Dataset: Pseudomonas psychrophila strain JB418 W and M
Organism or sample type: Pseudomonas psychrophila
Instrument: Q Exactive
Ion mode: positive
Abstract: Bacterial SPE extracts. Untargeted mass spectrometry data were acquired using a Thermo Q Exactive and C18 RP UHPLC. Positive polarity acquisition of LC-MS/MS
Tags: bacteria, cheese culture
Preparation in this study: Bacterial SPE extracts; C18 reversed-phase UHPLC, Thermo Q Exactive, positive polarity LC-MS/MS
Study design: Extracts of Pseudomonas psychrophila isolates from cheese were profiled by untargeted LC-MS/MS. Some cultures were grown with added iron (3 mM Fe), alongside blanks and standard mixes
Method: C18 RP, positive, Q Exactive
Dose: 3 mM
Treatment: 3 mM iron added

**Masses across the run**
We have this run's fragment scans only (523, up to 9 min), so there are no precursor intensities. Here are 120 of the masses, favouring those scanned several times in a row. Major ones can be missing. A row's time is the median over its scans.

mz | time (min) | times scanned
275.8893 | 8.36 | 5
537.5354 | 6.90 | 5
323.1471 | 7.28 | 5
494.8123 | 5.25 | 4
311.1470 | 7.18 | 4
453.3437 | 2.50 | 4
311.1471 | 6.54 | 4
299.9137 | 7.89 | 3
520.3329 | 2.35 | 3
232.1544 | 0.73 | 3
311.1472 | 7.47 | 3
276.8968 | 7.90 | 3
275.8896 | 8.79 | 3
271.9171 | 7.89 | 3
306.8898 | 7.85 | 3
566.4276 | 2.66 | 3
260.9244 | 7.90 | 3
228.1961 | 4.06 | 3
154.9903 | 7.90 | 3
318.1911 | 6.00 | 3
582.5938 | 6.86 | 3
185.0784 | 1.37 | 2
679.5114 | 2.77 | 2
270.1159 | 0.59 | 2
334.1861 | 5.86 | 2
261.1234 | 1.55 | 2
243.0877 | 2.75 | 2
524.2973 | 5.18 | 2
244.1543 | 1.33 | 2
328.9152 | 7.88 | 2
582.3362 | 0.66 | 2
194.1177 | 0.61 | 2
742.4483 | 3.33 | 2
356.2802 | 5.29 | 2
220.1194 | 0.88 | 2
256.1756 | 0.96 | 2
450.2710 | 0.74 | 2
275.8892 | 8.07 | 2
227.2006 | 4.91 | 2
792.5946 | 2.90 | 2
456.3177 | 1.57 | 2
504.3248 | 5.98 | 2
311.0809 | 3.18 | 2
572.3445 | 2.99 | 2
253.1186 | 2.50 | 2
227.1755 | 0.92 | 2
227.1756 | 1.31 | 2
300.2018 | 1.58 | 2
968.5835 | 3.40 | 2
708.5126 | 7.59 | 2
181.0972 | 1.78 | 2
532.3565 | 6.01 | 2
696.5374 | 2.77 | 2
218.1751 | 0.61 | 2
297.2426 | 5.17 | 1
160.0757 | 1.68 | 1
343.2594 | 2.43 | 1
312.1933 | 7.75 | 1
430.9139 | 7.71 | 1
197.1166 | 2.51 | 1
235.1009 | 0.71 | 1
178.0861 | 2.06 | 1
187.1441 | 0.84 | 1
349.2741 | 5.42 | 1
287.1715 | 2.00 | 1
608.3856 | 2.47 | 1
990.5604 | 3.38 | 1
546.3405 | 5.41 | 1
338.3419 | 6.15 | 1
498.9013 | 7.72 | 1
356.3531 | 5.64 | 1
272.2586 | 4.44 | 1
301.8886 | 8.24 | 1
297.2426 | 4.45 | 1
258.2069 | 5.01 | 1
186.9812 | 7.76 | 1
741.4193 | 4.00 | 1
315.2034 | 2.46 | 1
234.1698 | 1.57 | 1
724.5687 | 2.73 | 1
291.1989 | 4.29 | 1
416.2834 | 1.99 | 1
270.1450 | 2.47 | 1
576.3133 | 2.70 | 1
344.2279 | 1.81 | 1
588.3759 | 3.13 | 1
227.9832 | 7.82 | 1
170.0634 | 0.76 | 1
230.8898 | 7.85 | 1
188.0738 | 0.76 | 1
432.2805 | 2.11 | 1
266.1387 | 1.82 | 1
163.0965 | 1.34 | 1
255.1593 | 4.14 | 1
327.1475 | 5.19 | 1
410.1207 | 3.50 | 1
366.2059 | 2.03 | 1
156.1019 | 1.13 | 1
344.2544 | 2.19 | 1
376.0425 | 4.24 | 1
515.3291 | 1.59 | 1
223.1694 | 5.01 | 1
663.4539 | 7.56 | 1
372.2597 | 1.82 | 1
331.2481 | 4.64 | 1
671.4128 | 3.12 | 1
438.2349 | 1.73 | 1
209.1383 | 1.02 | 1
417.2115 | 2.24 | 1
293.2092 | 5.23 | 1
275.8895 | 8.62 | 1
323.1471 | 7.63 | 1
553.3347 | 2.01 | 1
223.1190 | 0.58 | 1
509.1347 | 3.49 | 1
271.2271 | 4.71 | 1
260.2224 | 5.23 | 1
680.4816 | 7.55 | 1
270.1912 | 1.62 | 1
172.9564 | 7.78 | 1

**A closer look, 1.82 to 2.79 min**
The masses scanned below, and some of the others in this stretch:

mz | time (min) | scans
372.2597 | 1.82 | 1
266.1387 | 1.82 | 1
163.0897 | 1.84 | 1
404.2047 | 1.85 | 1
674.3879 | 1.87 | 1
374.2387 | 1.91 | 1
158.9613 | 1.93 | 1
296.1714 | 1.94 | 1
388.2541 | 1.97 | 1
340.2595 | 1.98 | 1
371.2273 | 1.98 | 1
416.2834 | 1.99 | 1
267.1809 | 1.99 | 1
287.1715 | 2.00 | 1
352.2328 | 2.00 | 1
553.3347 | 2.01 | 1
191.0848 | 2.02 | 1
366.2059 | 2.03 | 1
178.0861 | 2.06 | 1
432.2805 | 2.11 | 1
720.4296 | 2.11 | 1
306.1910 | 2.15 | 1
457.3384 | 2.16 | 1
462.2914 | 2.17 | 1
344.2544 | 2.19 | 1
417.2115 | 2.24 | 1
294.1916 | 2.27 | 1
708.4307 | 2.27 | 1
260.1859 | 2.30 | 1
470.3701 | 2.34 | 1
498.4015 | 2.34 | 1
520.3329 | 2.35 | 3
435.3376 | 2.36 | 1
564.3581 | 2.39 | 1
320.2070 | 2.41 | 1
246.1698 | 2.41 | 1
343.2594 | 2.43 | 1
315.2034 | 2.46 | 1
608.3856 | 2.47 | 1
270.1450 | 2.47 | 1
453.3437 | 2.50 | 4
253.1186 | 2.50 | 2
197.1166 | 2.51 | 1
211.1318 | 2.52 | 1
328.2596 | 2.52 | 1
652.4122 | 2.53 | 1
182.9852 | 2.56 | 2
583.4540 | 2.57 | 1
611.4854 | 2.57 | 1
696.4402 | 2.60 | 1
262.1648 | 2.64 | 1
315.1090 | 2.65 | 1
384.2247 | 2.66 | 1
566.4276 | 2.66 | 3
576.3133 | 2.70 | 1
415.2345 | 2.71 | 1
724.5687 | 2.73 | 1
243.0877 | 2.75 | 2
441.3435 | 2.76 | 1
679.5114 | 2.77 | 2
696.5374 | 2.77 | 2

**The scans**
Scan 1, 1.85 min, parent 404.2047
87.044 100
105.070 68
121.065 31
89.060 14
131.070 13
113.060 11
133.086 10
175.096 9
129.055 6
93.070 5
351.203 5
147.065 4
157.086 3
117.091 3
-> By mass alone: 133.086 C6H13O3+, 131.070 C6H11O3+, 129.055 C6H9O3+, 121.065 C8H9O+, 113.060 C6H9O2+, 105.070 C8H9+, 93.070 C7H9+, 89.060 C4H9O2+, 87.044 C4H7O2+. Candidate ion formulas, none certain: C20H31NNaO6+ 0.18.

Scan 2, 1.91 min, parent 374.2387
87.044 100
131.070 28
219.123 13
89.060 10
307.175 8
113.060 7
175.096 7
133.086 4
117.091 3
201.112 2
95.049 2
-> Ion formula probably C15H36NO9+. Estimated probability 0.66.
Ranked candidates for C15H32O9 [M+NH4]+:
COC(O)COCCOCCOCCOCCOCCOCCO: 0.41
not listed: 0.59
Assigned peaks:
87.044: C4H7O2+
89.060: C4H9O2+
113.060: C6H9O2+
131.070: C6H11O3+
175.096: C8H15O4+
307.175: C14H27O7+

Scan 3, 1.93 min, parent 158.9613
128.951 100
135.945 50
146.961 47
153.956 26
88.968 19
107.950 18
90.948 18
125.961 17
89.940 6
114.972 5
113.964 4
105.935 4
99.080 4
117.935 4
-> Reads as salt cluster ion. Estimated probability 0.80.

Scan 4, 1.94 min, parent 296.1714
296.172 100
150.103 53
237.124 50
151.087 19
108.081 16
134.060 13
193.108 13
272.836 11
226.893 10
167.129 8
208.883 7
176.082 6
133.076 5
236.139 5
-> Precursor loses C5H7NO3 to 167.129. Candidate ion formulas, none certain: C13H22N5O3+ 0.72. Assuming C13H22N5O3+: fragment formulas: 237.124 C12H17N2O3+, 236.139 C12H18N3O2+, 193.108 C9H13N4O+, 176.082 C9H10N3O+, 167.129 C8H15N4+, 151.087 C8H11N2O+, 150.103 C8H12N3+, 134.060 C8H8NO+, 133.076 C8H9N2+, 108.081 C7H10N+.

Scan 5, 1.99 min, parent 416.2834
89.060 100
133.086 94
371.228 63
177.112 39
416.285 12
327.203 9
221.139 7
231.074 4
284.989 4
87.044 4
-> By mass alone: 133.086 C6H13O3+, 89.060 C4H9O2+.

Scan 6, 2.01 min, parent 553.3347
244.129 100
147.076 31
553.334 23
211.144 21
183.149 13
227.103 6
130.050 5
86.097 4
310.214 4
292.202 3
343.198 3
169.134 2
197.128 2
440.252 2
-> Tentatively CC(C)CC(N)C(=O)N1CCCC1C(=O)NC(C(=O)N1CCCC1C(=O)NC(CCC(N)=O)C(=O)O)C(C)C or a related isomer (C26H44N6O7, [M+H]+). Estimated probability 0.53.
Assigned peaks:
86.097: C5H12N+
130.050: C5H8NO3+
147.076: C5H11N2O3+
183.149: C10H19N2O+
211.144: C11H19N2O2+
227.103: C10H15N2O4+
244.129: C10H18N3O4+
553.334: precursor

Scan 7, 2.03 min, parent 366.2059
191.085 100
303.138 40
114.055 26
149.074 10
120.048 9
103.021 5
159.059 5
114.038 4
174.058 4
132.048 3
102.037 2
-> Candidate ion formulas, none certain: C15H32N3O5S+ 0.82. Top candidate: [M+H]+ of C15H31N3O5S. Assuming C15H32N3O5S+: assigned ions: 303.138 C13H23N2O4S+, 159.059 C6H11N2OS+, 149.074 C5H13N2OS+, 120.048 C4H10NOS+, 114.055 C5H8NO2+, 103.021 C4H7OS+.

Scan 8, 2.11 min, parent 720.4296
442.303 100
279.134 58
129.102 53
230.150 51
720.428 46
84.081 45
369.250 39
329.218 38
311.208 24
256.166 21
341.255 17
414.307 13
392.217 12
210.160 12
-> Ion C35H58N7O9+, likely [M+H]+ of C35H57N7O9; structure open. Estimated probability 0.90.
Assigned peaks:
84.081: C5H10N+
129.102: C6H13N2O+
210.160: C11H20N3O+
230.150: C10H20N3O3+
256.166: C12H22N3O3+
279.134: C14H19N2O4+
311.208: C15H27N4O3+
329.218: C15H29N4O4+
341.255: C17H33N4O3+
369.250: C18H33N4O4+
392.217: C18H28N6O4+•
414.307: C20H40N5O4+
720.428: precursor

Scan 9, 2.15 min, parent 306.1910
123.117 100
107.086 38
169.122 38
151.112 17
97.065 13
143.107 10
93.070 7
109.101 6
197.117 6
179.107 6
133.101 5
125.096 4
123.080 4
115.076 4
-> Ion formula probably C14H28NO6+. Estimated probability 0.84.
Assigned peaks:
93.070: C7H9+
97.065: C6H9O+
107.086: C8H11+
109.101: C8H13+
115.076: C6H11O2+
123.080: C8H11O+
123.117: C9H15+
125.096: C8H13O+
133.101: C10H13+
143.107: C8H15O2+
151.112: C10H15O+
169.122: C10H17O2+
179.107: C11H15O2+
197.117: C11H17O3+

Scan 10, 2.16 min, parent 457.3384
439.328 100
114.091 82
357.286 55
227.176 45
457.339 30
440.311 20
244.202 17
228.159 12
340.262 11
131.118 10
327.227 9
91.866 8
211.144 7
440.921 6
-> Ion C23H45N4O5+, likely [M+H]+ of C23H44N4O5; structure open. Estimated probability 0.83.
Assigned peaks:
114.091: C6H12NO+
131.118: C6H15N2O+
211.144: C11H19N2O2+
227.176: C12H23N2O2+
228.159: C12H22NO3+
244.202: C12H26N3O2+
327.227: C17H31N2O4+
357.286: C18H37N4O3+
439.328: C23H43N4O4+
440.311: C23H42N3O5+
457.339: precursor

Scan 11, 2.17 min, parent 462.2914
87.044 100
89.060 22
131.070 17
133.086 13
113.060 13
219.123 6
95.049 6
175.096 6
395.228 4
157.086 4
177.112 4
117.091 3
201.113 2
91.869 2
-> Ion C19H44NO11+, likely [M+NH4]+ of C19H40O11; structure open. Estimated probability 0.75. Class: Organooxygen compounds.
Ranked candidates for C19H40O11 [M+NH4]+:
COC(O)COCCOCCOCCOCCOCCOCCOCCOCCO: 0.18
OCCOCCOCCOCCOCCOCCOCCOCCOCCOCO: 0.05
not listed: 0.77
Assigned peaks:
87.044: C4H7O2+
89.060: C4H9O2+
95.049: C6H7O+
113.060: C6H9O2+
131.070: C6H11O3+
133.086: C6H13O3+
175.096: C8H15O4+
219.123: C10H19O5+
395.228: C18H35O9+

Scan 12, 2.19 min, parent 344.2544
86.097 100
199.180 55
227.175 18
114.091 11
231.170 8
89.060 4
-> Ion C17H34N3O4+, likely [M+H]+ of C17H33N3O4; structure open. Estimated probability 0.98.
Ranked candidates for C17H33N3O4 [M+H]+:
Ile-Ile-Val, CCC(C)C(N)C(=O)NC(C(=O)NC(C(=O)O)C(C)C)C(C)CC: 0.18
Leu-Ile-Val, CCC(C)C(NC(=O)C(N)CC(C)C)C(=O)NC(C(=O)O)C(C)C: 0.07
Ile-Leu-Val, CCC(C)C(N)C(=O)NC(CC(C)C)C(=O)NC(C(=O)O)C(C)C: 0.07
Leu-Leu-Val, CC(C)CC(N)C(=O)NC(CC(C)C)C(=O)NC(C(=O)O)C(C)C: 0.05
not listed: 0.63
Assigned peaks:
86.097: C5H12N+
114.091: C6H12NO+
199.180: C11H23N2O+
227.175: C12H23N2O2+
231.170: C11H23N2O3+

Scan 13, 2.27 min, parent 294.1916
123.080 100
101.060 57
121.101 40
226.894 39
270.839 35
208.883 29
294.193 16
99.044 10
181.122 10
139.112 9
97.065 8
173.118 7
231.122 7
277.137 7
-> Ion formula probably C13H28NO6+. This spectrum alone may not be enough to confirm it. Estimated probability 0.63.
Assigned peaks:
97.065: C6H9O+
99.044: C5H7O2+
101.060: C5H9O2+
121.101: C9H13+
123.080: C8H11O+
139.112: C9H15O+
173.118: C9H17O3+
181.122: C11H17O2+
231.122: C11H19O5+
294.193: precursor

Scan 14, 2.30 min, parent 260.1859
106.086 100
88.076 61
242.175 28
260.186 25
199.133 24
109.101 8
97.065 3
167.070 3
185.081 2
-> The ion is C13H26NO4+. Estimated probability 1.00. Class: Fatty Acyls.
Assigned peaks:
88.076: C4H10NO+
106.086: C4H12NO2+
109.101: C8H13+
199.133: C11H19O3+
242.175: C13H24NO3+
260.186: precursor

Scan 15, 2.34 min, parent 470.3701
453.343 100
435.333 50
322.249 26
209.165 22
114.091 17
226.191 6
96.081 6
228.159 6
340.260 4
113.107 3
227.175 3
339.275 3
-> Tentatively O=C1CCCCCNC(=O)CCCCCNC(=O)CCCCCNC(=O)CCCCCN1 (C24H44N4O4, [M+NH4]+). Estimated probability 0.63. Class: Lactams.
Ranked candidates for C24H44N4O4 [M+NH4]+:
O=C1CCCCCNC(=O)CCCCCNC(=O)CCCCCNC(=O)CCCCCN1: 0.63
not listed: 0.37
Assigned peaks:
96.081: C6H10N+
114.091: C6H12NO+
209.165: C12H21N2O+
226.191: C12H24N3O+
228.159: C12H22NO3+
322.249: C18H32N3O2+
435.333: C24H43N4O3+
453.343: C24H45N4O4+

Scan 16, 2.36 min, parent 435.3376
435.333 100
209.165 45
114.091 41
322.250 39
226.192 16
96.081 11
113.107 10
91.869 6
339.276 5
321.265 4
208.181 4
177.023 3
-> By mass alone: 114.091 C6H12NO+, 113.107 C6H13N2+, 96.081 C6H10N+.

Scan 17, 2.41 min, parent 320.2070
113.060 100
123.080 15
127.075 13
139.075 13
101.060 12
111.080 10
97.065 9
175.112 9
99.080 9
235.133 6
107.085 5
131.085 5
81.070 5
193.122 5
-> The ion is C15H30NO6+. Estimated probability 0.99.
Assigned peaks:
81.070: C6H9+
97.065: C6H9O+
99.080: C6H11O+
101.060: C5H9O2+
107.085: C8H11+
111.080: C7H11O+
113.060: C6H9O2+
123.080: C8H11O+
127.075: C7H11O2+
131.085: C10H11+
139.075: C8H11O2+
175.112: C12H15O+
193.122: C12H17O2+
235.133: C14H19O3+

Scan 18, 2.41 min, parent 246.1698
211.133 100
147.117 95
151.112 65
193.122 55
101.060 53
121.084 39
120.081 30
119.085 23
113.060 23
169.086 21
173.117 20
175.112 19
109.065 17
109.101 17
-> The ion is C12H24NO4+. Estimated probability 1.00.
Assigned peaks:
101.060: C5H9O2+
109.065: C7H9O+
109.101: C8H13+
113.060: C6H9O2+
119.085: C9H11+
147.117: C11H15+
151.112: C10H15O+
169.086: C9H13O3+
173.117: C9H17O3+
175.112: C12H15O+
193.122: C12H17O2+
211.133: C12H19O3+

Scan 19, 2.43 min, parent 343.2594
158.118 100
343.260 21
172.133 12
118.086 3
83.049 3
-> Best formula C18H34N2O4 as [M+H]+; not identified further.
Assigned peaks:
158.118: C8H16NO2+
172.133: C9H18NO2+
343.260: precursor

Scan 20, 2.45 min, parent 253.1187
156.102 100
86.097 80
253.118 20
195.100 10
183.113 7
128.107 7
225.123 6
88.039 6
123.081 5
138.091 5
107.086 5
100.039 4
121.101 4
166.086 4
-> The ion is C12H17N2O4+. Estimated probability 0.98. Class: Carboxylic acids and derivatives.
Assigned peaks:
86.097: C5H12N+
88.039: C3H6NO2+
100.039: C4H6NO2+
107.086: C8H11+
121.101: C9H13+
123.081: C8H11O+
128.107: C7H14NO+
138.091: C8H12NO+
156.102: C8H14NO2+
183.113: C9H15N2O2+
225.123: C11H17N2O3+
253.118: precursor

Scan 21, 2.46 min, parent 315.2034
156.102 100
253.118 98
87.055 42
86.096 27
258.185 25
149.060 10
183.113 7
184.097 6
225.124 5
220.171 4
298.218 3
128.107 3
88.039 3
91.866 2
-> By mass alone: 156.102 C8H14NO2+, 87.055 C3H7N2O+, 86.096 C5H12N+.

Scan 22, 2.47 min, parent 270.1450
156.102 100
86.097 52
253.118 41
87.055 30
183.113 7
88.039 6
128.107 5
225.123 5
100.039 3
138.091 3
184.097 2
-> The ion is C12H20N3O4+. Estimated probability 0.95. Class: Carboxylic acids and derivatives.
Assigned peaks:
86.097: C5H12N+
87.055: C3H7N2O+
88.039: C3H6NO2+
128.107: C7H14NO+
156.102: C8H14NO2+
183.113: C9H15N2O2+
225.123: C11H17N2O3+
253.118: C12H17N2O4+

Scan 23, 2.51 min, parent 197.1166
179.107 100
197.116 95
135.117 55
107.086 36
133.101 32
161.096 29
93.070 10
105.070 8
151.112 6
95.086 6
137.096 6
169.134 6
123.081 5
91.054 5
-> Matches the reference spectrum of Loliolide. Formula C11H16O3, ion [M+H]+, structure CC1(C)CC(O)CC2(C)OC(=O)C=C12.
Assigned peaks:
91.054: C7H7+
93.070: C7H9+
95.086: C7H11+
105.070: C8H9+
107.086: C8H11+
123.081: C8H11O+
133.101: C10H13+
135.117: C10H15+
137.096: C9H13O+
151.112: C10H15O+
161.096: C11H13O+
179.107: C11H15O2+
197.116: precursor

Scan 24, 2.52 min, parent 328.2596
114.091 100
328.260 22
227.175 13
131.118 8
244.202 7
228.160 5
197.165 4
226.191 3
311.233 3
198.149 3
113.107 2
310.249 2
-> Ion C17H34N3O3+, likely [M+H]+ of C17H33N3O3; structure open. Estimated probability 0.93. Class: Fatty Acyls.
Ranked candidates for C17H33N3O3 [M+H]+:
CCCCC(=O)NCCCCCC(=O)NCCCCCC(N)=O (in silico): 0.15
not listed: 0.85
Assigned peaks:
114.091: C6H12NO+
131.118: C6H15N2O+
227.175: C12H23N2O2+
228.160: C12H22NO3+
244.202: C12H26N3O2+
328.260: precursor

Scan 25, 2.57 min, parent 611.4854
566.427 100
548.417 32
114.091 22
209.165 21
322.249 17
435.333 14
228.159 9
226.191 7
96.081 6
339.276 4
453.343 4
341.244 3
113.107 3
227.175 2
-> Precursor loses C2H7N to 566.427. By mass alone: 114.091 C6H12NO+, 96.081 C6H10N+.

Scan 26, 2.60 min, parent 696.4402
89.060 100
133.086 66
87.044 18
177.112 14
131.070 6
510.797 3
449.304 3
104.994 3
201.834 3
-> Likely HO-PEG15-OH, OCCOCCOCCOCCOCCOCCOCCOCCOCCOCCOCCOCCOCCOCCOCCO (C30H62O16, [M+NH4]+). Estimated probability 0.89. Class: Organooxygen compounds.
Ranked candidates for C30H62O16 [M+NH4]+:
HO-PEG15-OH, OCCOCCOCCOCCOCCOCCOCCOCCOCCOCCOCCOCCOCCOCCOCCO: 0.89
not listed: 0.11
Assigned peaks:
87.044: C4H7O2+
89.060: C4H9O2+ from *CCOCCO
131.070: C6H11O3+
133.086: C6H13O3+ from *CCOCCOCCO
177.112: C8H17O4+ from *CCOCCOCCOCCO

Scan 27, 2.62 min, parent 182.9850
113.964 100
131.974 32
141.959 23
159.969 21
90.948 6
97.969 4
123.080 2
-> Reads as inorganic or metal-containing ion. Estimated probability 0.80.

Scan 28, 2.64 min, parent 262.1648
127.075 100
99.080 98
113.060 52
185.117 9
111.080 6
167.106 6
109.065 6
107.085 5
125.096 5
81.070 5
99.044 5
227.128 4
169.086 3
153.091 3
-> The ion is C12H24NO5+. Estimated probability 0.99.
Assigned peaks:
81.070: C6H9+
99.044: C5H7O2+
99.080: C6H11O+
107.085: C8H11+
109.065: C7H9O+
111.080: C7H11O+
113.060: C6H9O2+
125.096: C8H13O+
127.075: C7H11O2+
167.106: C10H15O2+
185.117: C10H17O3+
227.128: C12H19O4+

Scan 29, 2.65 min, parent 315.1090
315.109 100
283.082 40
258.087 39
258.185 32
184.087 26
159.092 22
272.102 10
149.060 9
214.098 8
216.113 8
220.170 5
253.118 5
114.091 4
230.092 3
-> Ion C15H15N4O4+, likely [M+H]+ of C15H14N4O4; structure open. Estimated probability 0.94. Class: Pteridines and derivatives.
Assigned peaks:
149.060: C9H9O2+
159.092: C10H11N2+
184.087: C11H10N3+
214.098: C12H12N3O+
216.113: C12H14N3O+
230.092: C12H12N3O2+
258.087: C13H12N3O3+
283.082: C14H11N4O3+
315.109: precursor

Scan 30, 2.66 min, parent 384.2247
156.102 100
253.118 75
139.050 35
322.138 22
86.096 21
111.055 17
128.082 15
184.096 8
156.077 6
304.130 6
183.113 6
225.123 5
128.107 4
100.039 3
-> By mass alone: 156.102 C8H14NO2+, 156.077 C6H10N3O2+, 139.050 C6H7N2O2+, 128.082 C5H10N3O+, 111.055 C5H7N2O+, 86.096 C5H12N+.

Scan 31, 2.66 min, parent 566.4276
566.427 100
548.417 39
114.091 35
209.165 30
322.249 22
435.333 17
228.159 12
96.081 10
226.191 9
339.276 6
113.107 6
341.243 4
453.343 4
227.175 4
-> Tentatively O=C1CCCCCNC(=O)CCCCCNC(=O)CCCCCNC(=O)CCCCCNC(=O)CCCCCN1 (C30H55N5O5, [M+H]+). Estimated probability 0.58.
Ranked candidates for C30H55N5O5 [M+H]+:
O=C1CCCCCNC(=O)CCCCCNC(=O)CCCCCNC(=O)CCCCCNC(=O)CCCCCN1: 0.58
not listed: 0.42
Assigned peaks:
96.081: C6H10N+
113.107: C6H13N2+
114.091: C6H12NO+
209.165: C12H21N2O+
226.191: C12H24N3O+
227.175: C12H23N2O2+
228.159: C12H22NO3+
322.249: C18H32N3O2+
339.276: C18H35N4O2+
341.243: C18H33N2O4+
435.333: C24H43N4O3+
453.343: C24H45N4O4+
548.417: C30H54N5O4+
566.427: precursor

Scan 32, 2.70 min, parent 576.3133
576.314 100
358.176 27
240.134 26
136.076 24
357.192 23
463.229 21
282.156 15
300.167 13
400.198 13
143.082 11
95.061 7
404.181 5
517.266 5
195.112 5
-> Ion C27H42N7O7+, likely [M+H]+ of C27H41N7O7; structure open. Estimated probability 0.91.
Assigned peaks:
95.061: C5H7N2+
136.076: C8H10NO+
143.082: C6H11N2O2+
195.112: C10H15N2O2+
240.134: C11H18N3O3+
282.156: C12H20N5O3+
300.167: C12H22N5O4+
358.176: C19H24N3O4+
400.198: C20H26N5O4+
404.181: C20H26N3O6+
463.229: C21H31N6O6+
517.266: C26H37N4O7+
576.314: precursor

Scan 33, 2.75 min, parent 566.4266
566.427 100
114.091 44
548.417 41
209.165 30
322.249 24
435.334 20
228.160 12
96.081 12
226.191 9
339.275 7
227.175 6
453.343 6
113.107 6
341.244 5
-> Tentatively O=C1CCCCCNC(=O)CCCCCNC(=O)CCCCCNC(=O)CCCCCNC(=O)CCCCCN1 (C30H55N5O5, [M+H]+). Estimated probability 0.58.
Ranked candidates for C30H55N5O5 [M+H]+:
O=C1CCCCCNC(=O)CCCCCNC(=O)CCCCCNC(=O)CCCCCNC(=O)CCCCCN1: 0.58
not listed: 0.42
Assigned peaks:
96.081: C6H10N+
113.107: C6H13N2+
114.091: C6H12NO+
209.165: C12H21N2O+
226.191: C12H24N3O+
227.175: C12H23N2O2+
228.160: C12H22NO3+
322.249: C18H32N3O2+
339.275: C18H35N4O2+
341.244: C18H33N2O4+
435.334: C24H43N4O3+
453.343: C24H45N4O4+
548.417: C30H54N5O4+
566.427: precursor

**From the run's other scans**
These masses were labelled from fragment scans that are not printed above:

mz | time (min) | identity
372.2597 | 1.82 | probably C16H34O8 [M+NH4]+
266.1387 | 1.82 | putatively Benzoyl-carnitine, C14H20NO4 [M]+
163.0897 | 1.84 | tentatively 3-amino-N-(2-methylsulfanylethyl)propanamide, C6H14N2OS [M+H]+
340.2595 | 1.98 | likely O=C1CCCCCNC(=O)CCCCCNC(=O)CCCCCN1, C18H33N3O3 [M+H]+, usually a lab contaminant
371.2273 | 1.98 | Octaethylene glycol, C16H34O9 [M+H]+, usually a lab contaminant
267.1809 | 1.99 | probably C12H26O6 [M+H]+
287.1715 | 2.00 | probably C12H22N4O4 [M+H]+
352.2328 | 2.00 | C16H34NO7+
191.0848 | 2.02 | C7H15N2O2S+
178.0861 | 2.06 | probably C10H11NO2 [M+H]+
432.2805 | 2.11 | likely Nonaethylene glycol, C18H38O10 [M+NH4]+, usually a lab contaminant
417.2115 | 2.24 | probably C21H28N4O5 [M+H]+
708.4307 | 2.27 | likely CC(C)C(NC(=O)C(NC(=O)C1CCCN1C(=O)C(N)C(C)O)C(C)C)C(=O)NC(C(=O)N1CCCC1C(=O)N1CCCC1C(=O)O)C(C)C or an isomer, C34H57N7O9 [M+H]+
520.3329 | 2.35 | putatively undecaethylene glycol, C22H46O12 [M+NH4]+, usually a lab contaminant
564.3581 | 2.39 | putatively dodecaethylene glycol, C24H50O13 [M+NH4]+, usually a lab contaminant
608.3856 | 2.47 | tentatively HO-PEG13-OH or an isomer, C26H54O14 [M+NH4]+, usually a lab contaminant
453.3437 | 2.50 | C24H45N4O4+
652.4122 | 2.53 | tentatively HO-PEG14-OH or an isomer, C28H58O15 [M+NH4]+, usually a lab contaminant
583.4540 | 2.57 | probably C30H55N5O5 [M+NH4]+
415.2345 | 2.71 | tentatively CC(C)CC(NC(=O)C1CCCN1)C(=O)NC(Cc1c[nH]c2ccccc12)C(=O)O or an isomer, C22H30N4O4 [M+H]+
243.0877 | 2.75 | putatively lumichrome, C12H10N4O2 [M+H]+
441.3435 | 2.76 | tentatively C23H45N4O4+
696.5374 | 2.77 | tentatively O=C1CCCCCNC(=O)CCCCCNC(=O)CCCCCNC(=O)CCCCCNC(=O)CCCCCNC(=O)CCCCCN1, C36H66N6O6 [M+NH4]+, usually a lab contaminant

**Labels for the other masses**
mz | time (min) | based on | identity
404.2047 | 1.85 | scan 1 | unknown
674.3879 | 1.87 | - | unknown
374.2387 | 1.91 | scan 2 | tentatively C15H36NO9+
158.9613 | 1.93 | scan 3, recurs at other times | probably a salt cluster ion (perhaps background, or a peak's tail)
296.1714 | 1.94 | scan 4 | unknown
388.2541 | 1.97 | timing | probably [M+NH4]+ of the molecule that gives 371.2273 (Octaethylene glycol), usually a lab contaminant
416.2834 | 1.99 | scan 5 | unknown
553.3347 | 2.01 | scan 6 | tentatively CC(C)CC(N)C(=O)N1CCCC1C(=O)NC(C(=O)N1CCCC1C(=O)NC(CCC(N)=O)C(=O)O)C(C)C or an isomer, C26H44N6O7 [M+H]+
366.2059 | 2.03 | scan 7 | unknown
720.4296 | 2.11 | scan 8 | probably C35H57N7O9 [M+H]+
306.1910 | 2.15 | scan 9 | tentatively C14H28NO6+
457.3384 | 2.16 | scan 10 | probably C23H44N4O5 [M+H]+
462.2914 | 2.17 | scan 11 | probably C19H40O11 [M+NH4]+
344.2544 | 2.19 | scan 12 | probably C17H33N3O4 [M+H]+
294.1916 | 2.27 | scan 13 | tentatively C13H28NO6+
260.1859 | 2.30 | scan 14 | C13H26NO4+
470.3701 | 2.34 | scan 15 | tentatively O=C1CCCCCNC(=O)CCCCCNC(=O)CCCCCNC(=O)CCCCCN1, C24H44N4O4 [M+NH4]+, usually a lab contaminant
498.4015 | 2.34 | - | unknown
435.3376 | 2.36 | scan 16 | unknown
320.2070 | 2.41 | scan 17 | C15H30NO6+
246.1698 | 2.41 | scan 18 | C12H24NO4+
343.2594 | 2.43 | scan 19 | probably C18H34N2O4 [M+H]+
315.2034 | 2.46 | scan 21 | unknown
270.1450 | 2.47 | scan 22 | C12H20N3O4+
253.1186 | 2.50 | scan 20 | C12H17N2O4+
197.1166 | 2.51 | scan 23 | putatively Loliolide, C11H16O3 [M+H]+
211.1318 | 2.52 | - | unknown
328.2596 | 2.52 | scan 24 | probably C17H33N3O3 [M+H]+
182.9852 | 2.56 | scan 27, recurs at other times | probably an inorganic or metal-containing ion (perhaps background, or a peak's tail)
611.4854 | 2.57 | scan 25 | unknown
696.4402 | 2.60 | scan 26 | likely HO-PEG15-OH, C30H62O16 [M+NH4]+, usually a lab contaminant
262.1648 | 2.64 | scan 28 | C12H24NO5+
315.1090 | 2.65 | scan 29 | probably C15H14N4O4 [M+H]+
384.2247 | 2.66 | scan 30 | unknown
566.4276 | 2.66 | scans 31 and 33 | tentatively O=C1CCCCCNC(=O)CCCCCNC(=O)CCCCCNC(=O)CCCCCNC(=O)CCCCCN1, C30H55N5O5 [M+H]+, usually a lab contaminant
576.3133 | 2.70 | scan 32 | probably C27H41N7O7 [M+H]+
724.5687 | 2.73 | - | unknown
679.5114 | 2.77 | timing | probably [M+H]+ of the molecule that gives 696.5374 (C36H66N6O6), usually a lab contaminant

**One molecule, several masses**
- At 1.98 min, 2 masses probably come from one molecule, Octaethylene glycol (C16H34O9), usually a lab contaminant: 371.2273 [M+H]+ and 388.2541 [M+NH4]+.
- At 2.77 min, 2 masses probably come from one molecule, tentatively O=C1CCCCCNC(=O)CCCCCNC(=O)CCCCCNC(=O)CCCCCNC(=O)CCCCCNC(=O)CCCCCN1 (C36H66N6O6), usually a lab contaminant: 696.5374 [M+NH4]+ and 679.5114 [M+H]+.